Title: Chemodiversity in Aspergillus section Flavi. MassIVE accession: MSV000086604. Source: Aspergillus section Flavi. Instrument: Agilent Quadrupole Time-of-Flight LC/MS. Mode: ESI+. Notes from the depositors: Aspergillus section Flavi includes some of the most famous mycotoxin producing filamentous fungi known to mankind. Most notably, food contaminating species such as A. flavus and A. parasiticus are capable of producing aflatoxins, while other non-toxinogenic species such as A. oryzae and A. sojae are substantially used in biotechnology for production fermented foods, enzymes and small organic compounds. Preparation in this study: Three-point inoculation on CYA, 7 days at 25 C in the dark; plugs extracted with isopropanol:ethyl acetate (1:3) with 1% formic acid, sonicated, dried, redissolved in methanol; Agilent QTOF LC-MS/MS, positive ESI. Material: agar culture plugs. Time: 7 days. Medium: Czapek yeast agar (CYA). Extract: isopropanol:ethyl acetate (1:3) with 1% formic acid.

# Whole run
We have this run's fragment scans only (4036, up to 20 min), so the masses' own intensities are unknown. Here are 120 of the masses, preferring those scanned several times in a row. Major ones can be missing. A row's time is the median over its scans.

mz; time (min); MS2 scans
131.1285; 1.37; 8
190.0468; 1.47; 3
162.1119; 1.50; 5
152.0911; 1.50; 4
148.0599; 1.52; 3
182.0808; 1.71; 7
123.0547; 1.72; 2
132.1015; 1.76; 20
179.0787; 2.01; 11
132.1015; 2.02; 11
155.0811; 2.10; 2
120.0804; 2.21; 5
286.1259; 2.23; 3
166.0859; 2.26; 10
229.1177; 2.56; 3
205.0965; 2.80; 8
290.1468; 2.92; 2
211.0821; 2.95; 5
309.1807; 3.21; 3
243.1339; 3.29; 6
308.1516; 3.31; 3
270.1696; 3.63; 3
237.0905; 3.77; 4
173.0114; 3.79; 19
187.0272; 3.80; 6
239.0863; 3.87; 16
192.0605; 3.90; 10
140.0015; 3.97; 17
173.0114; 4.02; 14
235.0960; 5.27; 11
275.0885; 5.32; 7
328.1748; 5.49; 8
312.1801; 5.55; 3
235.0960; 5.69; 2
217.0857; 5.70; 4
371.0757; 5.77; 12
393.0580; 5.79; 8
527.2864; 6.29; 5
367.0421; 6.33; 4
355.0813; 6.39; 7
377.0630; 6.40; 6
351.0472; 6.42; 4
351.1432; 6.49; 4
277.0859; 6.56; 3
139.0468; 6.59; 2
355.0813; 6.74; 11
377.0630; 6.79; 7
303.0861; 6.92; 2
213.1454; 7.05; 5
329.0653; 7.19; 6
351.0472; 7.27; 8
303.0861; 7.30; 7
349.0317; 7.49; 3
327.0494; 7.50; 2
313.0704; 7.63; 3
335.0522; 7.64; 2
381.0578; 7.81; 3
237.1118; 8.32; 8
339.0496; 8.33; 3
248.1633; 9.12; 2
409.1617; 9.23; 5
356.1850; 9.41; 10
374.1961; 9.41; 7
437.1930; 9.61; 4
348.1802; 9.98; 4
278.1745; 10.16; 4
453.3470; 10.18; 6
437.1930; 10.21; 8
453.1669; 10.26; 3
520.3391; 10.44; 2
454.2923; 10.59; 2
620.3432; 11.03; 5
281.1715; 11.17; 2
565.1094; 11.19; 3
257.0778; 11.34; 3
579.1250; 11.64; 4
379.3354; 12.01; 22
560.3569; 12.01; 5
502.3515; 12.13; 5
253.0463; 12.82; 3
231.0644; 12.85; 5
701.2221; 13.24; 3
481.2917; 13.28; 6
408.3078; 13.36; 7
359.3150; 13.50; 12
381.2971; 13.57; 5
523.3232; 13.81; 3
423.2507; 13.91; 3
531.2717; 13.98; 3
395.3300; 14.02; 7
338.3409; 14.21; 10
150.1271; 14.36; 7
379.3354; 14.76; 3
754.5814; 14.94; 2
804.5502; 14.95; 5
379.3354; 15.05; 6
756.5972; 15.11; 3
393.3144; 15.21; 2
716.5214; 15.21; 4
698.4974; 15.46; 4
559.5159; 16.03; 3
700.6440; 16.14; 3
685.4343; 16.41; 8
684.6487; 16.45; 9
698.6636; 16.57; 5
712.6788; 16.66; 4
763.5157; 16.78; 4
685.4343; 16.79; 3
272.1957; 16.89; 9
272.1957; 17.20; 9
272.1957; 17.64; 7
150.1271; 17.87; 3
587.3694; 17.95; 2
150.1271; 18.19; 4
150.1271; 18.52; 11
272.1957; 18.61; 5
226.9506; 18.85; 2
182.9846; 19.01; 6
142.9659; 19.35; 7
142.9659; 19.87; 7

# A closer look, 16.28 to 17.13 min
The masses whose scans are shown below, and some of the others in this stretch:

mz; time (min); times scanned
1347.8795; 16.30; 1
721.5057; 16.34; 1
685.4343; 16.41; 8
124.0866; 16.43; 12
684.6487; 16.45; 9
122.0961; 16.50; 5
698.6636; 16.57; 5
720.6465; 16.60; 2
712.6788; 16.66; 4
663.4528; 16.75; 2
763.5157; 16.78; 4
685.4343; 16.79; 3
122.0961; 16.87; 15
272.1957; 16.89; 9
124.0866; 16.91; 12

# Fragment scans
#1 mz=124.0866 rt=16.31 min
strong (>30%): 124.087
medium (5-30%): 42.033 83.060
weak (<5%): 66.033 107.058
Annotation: Ion formula C6H10N3+; adduct and structure open. This scan alone may not settle the call. Confidence 0.96.
Fragment ions:
m/z 42.033 C2H4N+ (C4H6N2 lost)
m/z 66.033 C4H4N+ (C2H6N2 lost)
m/z 83.060 C4H7N2+ (C2H3N lost)
m/z 124.087 C6H10N3+ (precursor)

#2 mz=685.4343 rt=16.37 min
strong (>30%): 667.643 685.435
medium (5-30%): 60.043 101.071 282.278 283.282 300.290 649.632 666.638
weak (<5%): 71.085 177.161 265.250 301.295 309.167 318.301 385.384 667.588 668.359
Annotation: Best ion formula, uncertain: C42H63NaO4P+. Another ion of the same compound would help confirm this. Much of the strong signal is not assigned to this ion.

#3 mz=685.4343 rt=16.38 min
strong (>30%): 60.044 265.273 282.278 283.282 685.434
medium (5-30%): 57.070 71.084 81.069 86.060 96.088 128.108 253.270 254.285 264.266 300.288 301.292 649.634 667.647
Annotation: Best ion formula, uncertain: C42H63NaO4P+. Another ion of the same compound would help confirm this. Much of the strong signal is not assigned to this ion.

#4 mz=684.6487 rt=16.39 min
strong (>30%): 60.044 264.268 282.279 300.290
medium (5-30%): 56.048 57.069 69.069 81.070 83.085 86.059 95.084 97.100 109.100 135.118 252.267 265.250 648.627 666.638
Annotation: Likely formula C42H85NO5 ([M+H]+, ion C42H86NO5+). Confidence 0.98. Likely class: Sphingolipids.
Fragment ions:
m/z 56.048 C3H6N+
m/z 57.069 C4H9+
m/z 60.044 C2H6NO+
m/z 69.069 C5H9+
m/z 81.070 C6H9+
m/z 83.085 C6H11+
m/z 86.059 C4H8NO+
m/z 95.084 C7H11+
m/z 97.100 C7H13+
m/z 109.100 C8H13+
m/z 252.267 C17H34N+
m/z 264.268 C18H34N+
m/z 282.279 C18H36NO+
m/z 300.290 C18H38NO2+
m/z 648.627 C42H82NO3+ (2 H2O lost)
m/z 666.638 C42H84NO4+ (H2O lost)

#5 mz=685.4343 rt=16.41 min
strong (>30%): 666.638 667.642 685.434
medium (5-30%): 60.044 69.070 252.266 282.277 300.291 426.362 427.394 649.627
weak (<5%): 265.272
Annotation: Best ion formula, uncertain: C42H63NaO4P+. Another ion of the same compound would help confirm this.

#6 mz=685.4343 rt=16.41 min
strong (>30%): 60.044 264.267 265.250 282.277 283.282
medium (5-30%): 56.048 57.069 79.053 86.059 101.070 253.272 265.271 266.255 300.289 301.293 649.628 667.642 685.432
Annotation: By mass alone: 101.070 C4H9N2O+, 86.059 C4H8NO+, 79.053 C6H7+, 60.044 C2H6NO+. Formula: undetermined. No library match.

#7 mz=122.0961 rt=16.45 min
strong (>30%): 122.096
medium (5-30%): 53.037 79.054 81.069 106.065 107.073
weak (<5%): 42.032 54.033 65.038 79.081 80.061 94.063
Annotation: Ion formula C8H12N+; adduct and structure open. Confidence 1.00. Likely class: Pyridines and derivatives.
Fragment ions:
m/z 54.033 C3H4N+ (C5H8 lost)
m/z 65.038 C5H5+ (C3H7N lost)
m/z 79.054 C6H7+ (C2H5N lost)
m/z 106.065 C7H8N+ (CH4 lost)
m/z 107.073 C7H9N+•
m/z 122.096 C8H12N+ (precursor)

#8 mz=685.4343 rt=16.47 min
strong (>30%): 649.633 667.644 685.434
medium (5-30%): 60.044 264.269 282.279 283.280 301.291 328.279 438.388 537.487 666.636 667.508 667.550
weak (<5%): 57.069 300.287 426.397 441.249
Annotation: Best ion formula, uncertain: C42H63NaO4P+. Another ion of the same compound would help confirm this. Much of the strong signal is not assigned to this ion.

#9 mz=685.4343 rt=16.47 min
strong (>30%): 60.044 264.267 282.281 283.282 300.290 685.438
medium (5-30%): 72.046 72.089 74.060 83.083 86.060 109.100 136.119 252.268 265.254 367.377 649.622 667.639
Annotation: By mass alone: 109.100 C8H13+, 86.060 C4H8NO+, 74.060 C3H8NO+, 60.044 C2H6NO+. Formula: undetermined. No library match.

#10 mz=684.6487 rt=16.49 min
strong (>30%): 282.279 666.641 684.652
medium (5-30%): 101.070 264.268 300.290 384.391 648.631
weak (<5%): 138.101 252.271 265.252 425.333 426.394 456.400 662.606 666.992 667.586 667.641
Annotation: Tentatively the lipid Cer 42:0;O4 (C42H85NO5, [M+H]+). Confidence 0.55.
Fragment ions:
m/z 264.268 C18H34N+
m/z 282.279 C18H36NO+
m/z 300.290 C18H38NO2+
m/z 648.631 C42H82NO3+ (2 H2O lost)
m/z 666.641 C42H84NO4+ (H2O lost)
m/z 684.652 C42H86NO5+ (precursor)

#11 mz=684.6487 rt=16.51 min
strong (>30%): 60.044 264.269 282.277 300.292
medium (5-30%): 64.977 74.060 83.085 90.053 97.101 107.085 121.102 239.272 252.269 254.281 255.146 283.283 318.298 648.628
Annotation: Likely formula C42H85NO5 ([M+H]+, ion C42H86NO5+). Confidence 0.98. Likely class: Sphingolipids.
Fragment ions:
m/z 60.044 C2H6NO+
m/z 74.060 C3H8NO+
m/z 83.085 C6H11+
m/z 97.101 C7H13+
m/z 107.085 C8H11+
m/z 121.102 C9H13+
m/z 239.272 C17H35+
m/z 252.269 C17H34N+
m/z 264.269 C18H34N+
m/z 282.277 C18H36NO+
m/z 648.628 C42H82NO3+ (2 H2O lost)

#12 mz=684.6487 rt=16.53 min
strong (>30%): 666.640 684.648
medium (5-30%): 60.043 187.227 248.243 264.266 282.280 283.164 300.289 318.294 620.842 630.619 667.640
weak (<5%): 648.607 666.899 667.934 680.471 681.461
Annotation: Likely the lipid Cer 42:0;O4 (C42H85NO5, [M+H]+). Confidence 0.74.
Fragment ions:
m/z 282.280 C18H36NO+
m/z 300.289 C18H38NO2+
m/z 630.619 C42H80NO2+ (3 H2O lost)
m/z 666.640 C42H84NO4+ (H2O lost)
m/z 684.648 C42H86NO5+ (precursor)

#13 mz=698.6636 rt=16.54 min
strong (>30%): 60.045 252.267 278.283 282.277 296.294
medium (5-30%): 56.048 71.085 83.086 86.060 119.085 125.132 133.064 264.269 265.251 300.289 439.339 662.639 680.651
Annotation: Best ion formula, uncertain: C43H88NO5+. Confidence 0.80. Likely class: Sphingolipids.
Fragment ions:
m/z 60.045 C2H6NO+
m/z 71.085 C5H11+
m/z 83.086 C6H11+
m/z 86.060 C4H8NO+
m/z 119.085 C9H11+
m/z 125.132 C9H17+
m/z 133.064 C9H9O+
m/z 252.267 C17H34N+
m/z 264.269 C18H34N+
m/z 265.251 C18H33O+
m/z 278.283 C19H36N+
m/z 282.277 C18H36NO+
m/z 296.294 C19H38NO+
m/z 300.289 C18H38NO2+
m/z 680.651 C43H86NO4+ (H2O lost)

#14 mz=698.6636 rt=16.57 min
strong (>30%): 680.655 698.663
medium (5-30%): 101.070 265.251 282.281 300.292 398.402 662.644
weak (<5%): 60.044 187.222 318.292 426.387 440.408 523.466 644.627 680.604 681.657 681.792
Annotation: Likely formula C43H87NO5 ([M+H]+, ion C43H88NO5+). This scan alone may not settle the call. Confidence 0.77.
Fragment ions:
m/z 60.044 C2H6NO+
m/z 265.251 C18H33O+
m/z 440.408 C27H54NO3+
m/z 662.644 C43H84NO3+ (2 H2O lost)
m/z 680.655 C43H86NO4+ (H2O lost)
m/z 698.663 C43H88NO5+ (precursor)

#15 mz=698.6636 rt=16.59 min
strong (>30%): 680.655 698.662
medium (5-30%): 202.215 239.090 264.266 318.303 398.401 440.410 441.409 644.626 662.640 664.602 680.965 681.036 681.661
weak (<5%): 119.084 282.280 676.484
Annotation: Likely formula C43H87NO5 ([M+H]+, ion C43H88NO5+). Confidence 0.82. Likely class: Sphingolipids.
Fragment ions:
m/z 119.084 C9H11+
m/z 202.215 C12H28NO+
m/z 282.280 C18H36NO+
m/z 440.410 C27H54NO3+
m/z 680.655 C43H86NO4+ (H2O lost)
m/z 698.662 C43H88NO5+ (precursor)

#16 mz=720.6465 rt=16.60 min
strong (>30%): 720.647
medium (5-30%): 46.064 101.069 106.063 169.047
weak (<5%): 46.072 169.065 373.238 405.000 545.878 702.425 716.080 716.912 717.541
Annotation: Appears at about the same time as scan 14, and together they fit one molecule, C43H87NO5, as [M+H]+ there and [M+Na]+ here. That would make the ion C43H87NNaO5+.

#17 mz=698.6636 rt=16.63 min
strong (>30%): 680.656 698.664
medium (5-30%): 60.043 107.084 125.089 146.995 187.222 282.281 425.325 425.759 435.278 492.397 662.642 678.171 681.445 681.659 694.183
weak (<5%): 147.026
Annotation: Likely formula C43H87NO5 ([M+H]+, ion C43H88NO5+).

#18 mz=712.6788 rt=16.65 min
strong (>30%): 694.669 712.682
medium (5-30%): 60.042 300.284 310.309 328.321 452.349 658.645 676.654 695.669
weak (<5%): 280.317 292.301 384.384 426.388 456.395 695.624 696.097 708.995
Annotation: Tentatively the lipid Cer 44:0;O4 (C44H89NO5, [M+H]+). This scan alone may not settle the call. Confidence 0.69.
Fragment ions:
m/z 310.309 C20H40NO+
m/z 328.321 C20H42NO2+
m/z 384.384 C24H50NO2+
m/z 658.645 C44H84NO2+ (3 H2O lost)
m/z 694.669 C44H88NO4+ (H2O lost)
m/z 712.682 C44H90NO5+ (precursor)

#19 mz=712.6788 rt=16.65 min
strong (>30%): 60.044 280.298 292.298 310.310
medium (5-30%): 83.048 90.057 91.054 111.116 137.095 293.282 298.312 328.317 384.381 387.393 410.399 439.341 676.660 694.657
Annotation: Likely the lipid Cer 44:0;O4 (C44H89NO5, [M+H]+). Confidence 0.74.
Fragment ions:
m/z 60.044 C2H6NO+
m/z 83.048 C5H7O+
m/z 91.054 C7H7+
m/z 137.095 C9H13O+
m/z 280.298 C19H38N+
m/z 292.298 C20H38N+
m/z 310.310 C20H40NO+
m/z 410.399 C26H52NO2+
m/z 676.660 C44H86NO3+ (2 H2O lost)

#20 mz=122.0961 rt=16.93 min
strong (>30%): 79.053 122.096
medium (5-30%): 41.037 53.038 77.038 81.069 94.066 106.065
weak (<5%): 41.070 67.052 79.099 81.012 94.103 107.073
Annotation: Likely formula C8H11N ([M+H]+, ion C8H12N+). Confidence 0.96. Likely class: Pyridines and derivatives.
Candidates for C8H11N [M+H]+, with the chance of each:
2,4,6-Trimethylpyridine, Cc1cc(C)nc(C)c1 (48%)
2,3,6-trimethylpyridine, Cc1ccc(C)c(C)n1 (6%)
not listed (46%)
Fragment ions:
m/z 53.038 C4H5+ (C4H7N lost)
m/z 77.038 C6H5+ (C2H7N lost)
m/z 79.053 C6H7+ (C2H5N lost)
m/z 81.069 C6H9+ (C2H3N lost)
m/z 94.066 C6H8N+ (C2H4 lost)
m/z 106.065 C7H8N+ (CH4 lost)
m/z 122.096 C8H12N+ (precursor)

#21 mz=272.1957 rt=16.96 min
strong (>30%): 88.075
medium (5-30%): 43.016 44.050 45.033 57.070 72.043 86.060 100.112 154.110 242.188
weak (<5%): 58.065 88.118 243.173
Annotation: Best ion formula, uncertain: C13H26N3O3+. This scan alone may not settle the call. Confidence 0.73.
Fragment ions:
m/z 44.050 C2H6N+
m/z 45.033 C2H5O+
m/z 57.070 C4H9+
m/z 72.043 C3H6NO+
m/z 86.060 C4H8NO+ (C9H18N2O2 lost)
m/z 88.075 C4H10NO+ (C9H16N2O2 lost)
m/z 100.112 C6H14N+ (C7H12N2O3 lost)

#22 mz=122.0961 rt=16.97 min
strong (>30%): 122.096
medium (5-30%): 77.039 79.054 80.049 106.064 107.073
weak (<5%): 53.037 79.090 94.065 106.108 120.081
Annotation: Likely formula C8H11N ([M+H]+, ion C8H12N+). Confidence 0.95. Likely class: Pyridines and derivatives.
Candidates for C8H11N [M+H]+, with the chance of each:
2,4,6-Trimethylpyridine, Cc1cc(C)nc(C)c1 (48%)
2,3,6-trimethylpyridine, Cc1ccc(C)c(C)n1 (6%)
not listed (46%)
Fragment ions:
m/z 77.039 C6H5+ (C2H7N lost)
m/z 79.054 C6H7+ (C2H5N lost)
m/z 80.049 C5H6N+ (C3H6 lost)
m/z 94.065 C6H8N+ (C2H4 lost)
m/z 106.064 C7H8N+ (CH4 lost)
m/z 107.073 C7H9N+•
m/z 122.096 C8H12N+ (precursor)

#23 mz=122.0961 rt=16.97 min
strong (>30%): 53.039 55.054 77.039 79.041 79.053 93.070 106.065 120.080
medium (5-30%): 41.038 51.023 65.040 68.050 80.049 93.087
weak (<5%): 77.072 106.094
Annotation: Ion formula C8H12N+; adduct and structure open. Confidence 1.00. Likely class: Pyridines and derivatives.
Fragment ions:
m/z 41.038 C3H5+ (C5H7N lost)
m/z 51.023 C4H3+ (C4H9N lost)
m/z 53.039 C4H5+ (C4H7N lost)
m/z 55.054 C4H7+ (C4H5N lost)
m/z 68.050 C4H6N+ (C4H6 lost)
m/z 77.039 C6H5+ (C2H7N lost)
m/z 79.041 C5H5N+•
m/z 80.049 C5H6N+ (C3H6 lost)
m/z 93.070 C7H9+ (CH3N lost)
m/z 106.065 C7H8N+ (CH4 lost)

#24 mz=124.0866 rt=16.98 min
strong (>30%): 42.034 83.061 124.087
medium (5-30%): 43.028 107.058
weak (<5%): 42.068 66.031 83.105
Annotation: Ion formula C6H10N3+; adduct and structure open. Confidence 1.00.
Fragment ions:
m/z 42.034 C2H4N+ (C4H6N2 lost)
m/z 83.061 C4H7N2+ (C2H3N lost)
m/z 124.087 C6H10N3+ (precursor)

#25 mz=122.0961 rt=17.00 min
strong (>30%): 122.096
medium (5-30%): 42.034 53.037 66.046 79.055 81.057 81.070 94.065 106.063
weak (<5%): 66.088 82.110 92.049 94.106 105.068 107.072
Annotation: Ion formula C8H12N+; adduct and structure open. Confidence 0.98. Likely class: Pyridines and derivatives. This scan alone may not settle the call.
Fragment ions:
m/z 42.034 C2H4N+ (C6H8 lost)
m/z 79.055 C6H7+ (C2H5N lost)
m/z 81.070 C6H9+ (C2H3N lost)
m/z 92.049 C6H6N+ (C2H6 lost)
m/z 94.065 C6H8N+ (C2H4 lost)
m/z 107.072 C7H9N+•
m/z 122.096 C8H12N+ (precursor)

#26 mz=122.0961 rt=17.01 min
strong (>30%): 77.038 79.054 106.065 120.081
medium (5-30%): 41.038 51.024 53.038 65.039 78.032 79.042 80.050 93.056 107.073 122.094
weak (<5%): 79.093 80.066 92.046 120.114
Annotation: Likely formula C8H11N ([M+H]+, ion C8H12N+). Confidence 0.98. Likely class: Pyridines and derivatives.
Candidates for C8H11N [M+H]+, with the chance of each:
2,4,6-Trimethylpyridine, Cc1cc(C)nc(C)c1 (28%)
2,3,6-trimethylpyridine, Cc1ccc(C)c(C)n1 (6%)
2,3,5-Trimethylpyridine, Cc1cnc(C)c(C)c1 (4%)
not listed (62%)
Fragment ions:
m/z 41.038 C3H5+ (C5H7N lost)
m/z 53.038 C4H5+ (C4H7N lost)
m/z 65.039 C5H5+ (C3H7N lost)
m/z 77.038 C6H5+ (C2H7N lost)
m/z 79.042 C5H5N+•
m/z 79.054 C6H7+ (C2H5N lost)
m/z 80.050 C5H6N+ (C3H6 lost)
m/z 106.065 C7H8N+ (CH4 lost)
m/z 107.073 C7H9N+•

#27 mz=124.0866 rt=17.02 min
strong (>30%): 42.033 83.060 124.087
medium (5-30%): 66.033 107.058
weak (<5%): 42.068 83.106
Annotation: Ion formula C6H10N3+; adduct and structure open. Confidence 1.00.
Fragment ions:
m/z 42.033 C2H4N+ (C4H6N2 lost)
m/z 66.033 C4H4N+ (C2H6N2 lost)
m/z 83.060 C4H7N2+ (C2H3N lost)
m/z 124.087 C6H10N3+ (precursor)

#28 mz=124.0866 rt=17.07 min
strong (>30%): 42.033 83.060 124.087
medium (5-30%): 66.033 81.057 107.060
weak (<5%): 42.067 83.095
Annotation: Ion formula C6H10N3+; adduct and structure open. Confidence 1.00.
Fragment ions:
m/z 42.033 C2H4N+ (C4H6N2 lost)
m/z 66.033 C4H4N+ (C2H6N2 lost)
m/z 83.060 C4H7N2+ (C2H3N lost)
m/z 107.060 C6H7N2+ (NH3 lost)
m/z 124.087 C6H10N3+ (precursor)

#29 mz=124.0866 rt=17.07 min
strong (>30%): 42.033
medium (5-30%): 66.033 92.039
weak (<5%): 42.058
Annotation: Likely formula C6H9N3 ([M+H]+, ion C6H10N3+). Confidence 0.77.
Candidates for C6H9N3 [M+H]+, with the chance of each:
2-amino-4,6-dimethylpyrimidine, Cc1cc(C)nc(N)n1 (33%)
2,5-dimethylpyrimidin-4-amine, Cc1ncc(C)c(N)n1 (16%)
not listed (51%)
Fragment ions:
m/z 42.033 C2H4N+ (C4H6N2 lost)
m/z 66.033 C4H4N+ (C2H6N2 lost)

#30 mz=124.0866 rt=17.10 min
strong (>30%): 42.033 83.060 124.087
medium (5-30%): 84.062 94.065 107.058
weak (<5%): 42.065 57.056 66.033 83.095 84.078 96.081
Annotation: Ion formula C6H10N3+; adduct and structure open. Confidence 1.00.
Fragment ions:
m/z 42.033 C2H4N+ (C4H6N2 lost)
m/z 83.060 C4H7N2+ (C2H3N lost)
m/z 124.087 C6H10N3+ (precursor)

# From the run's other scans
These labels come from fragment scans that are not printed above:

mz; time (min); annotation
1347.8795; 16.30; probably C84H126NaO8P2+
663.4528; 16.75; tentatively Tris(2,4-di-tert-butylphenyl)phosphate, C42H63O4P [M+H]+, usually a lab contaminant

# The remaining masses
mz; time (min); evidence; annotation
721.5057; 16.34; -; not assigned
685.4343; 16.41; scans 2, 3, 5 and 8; tentatively C42H63NaO4P+ (the spectrum may be mixed)
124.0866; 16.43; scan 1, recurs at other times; probably C6H10N3+ (perhaps background, or a peak's tail)
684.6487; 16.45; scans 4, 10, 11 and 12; likely Cer 42:0;O4, C42H85NO5 [M+H]+
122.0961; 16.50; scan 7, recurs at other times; C8H12N+ (perhaps background, or a peak's tail)
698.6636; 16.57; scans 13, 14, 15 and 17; probably C43H87NO5 [M+H]+
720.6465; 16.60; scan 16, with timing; probably [M+Na]+ of the molecule that gives 698.6636 (C43H87NO5)
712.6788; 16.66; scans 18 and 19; likely Cer 44:0;O4, C44H89NO5 [M+H]+
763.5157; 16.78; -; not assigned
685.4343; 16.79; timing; probably [M+Na]+ of the molecule that gives 663.4528 (tentatively Tris(2,4-di-tert-butylphenyl)phosphate), usually a lab contaminant
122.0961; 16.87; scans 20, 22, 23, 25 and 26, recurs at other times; probably C8H11N [M+H]+ (perhaps background, or a peak's tail)
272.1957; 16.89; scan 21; tentatively C13H26N3O3+
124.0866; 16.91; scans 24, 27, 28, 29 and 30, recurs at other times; probably C6H9N3 [M+H]+ (perhaps background, or a peak's tail)

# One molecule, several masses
- At 16.57 min, 2 masses probably come from one molecule, C43H87NO5: 698.6636 [M+H]+ and 720.6465 [M+Na]+.
- At 16.75 min, 2 masses probably come from one molecule, tentatively Tris(2,4-di-tert-butylphenyl)phosphate (C42H63O4P), usually a lab contaminant: 663.4528 [M+H]+ and 685.4343 [M+Na]+.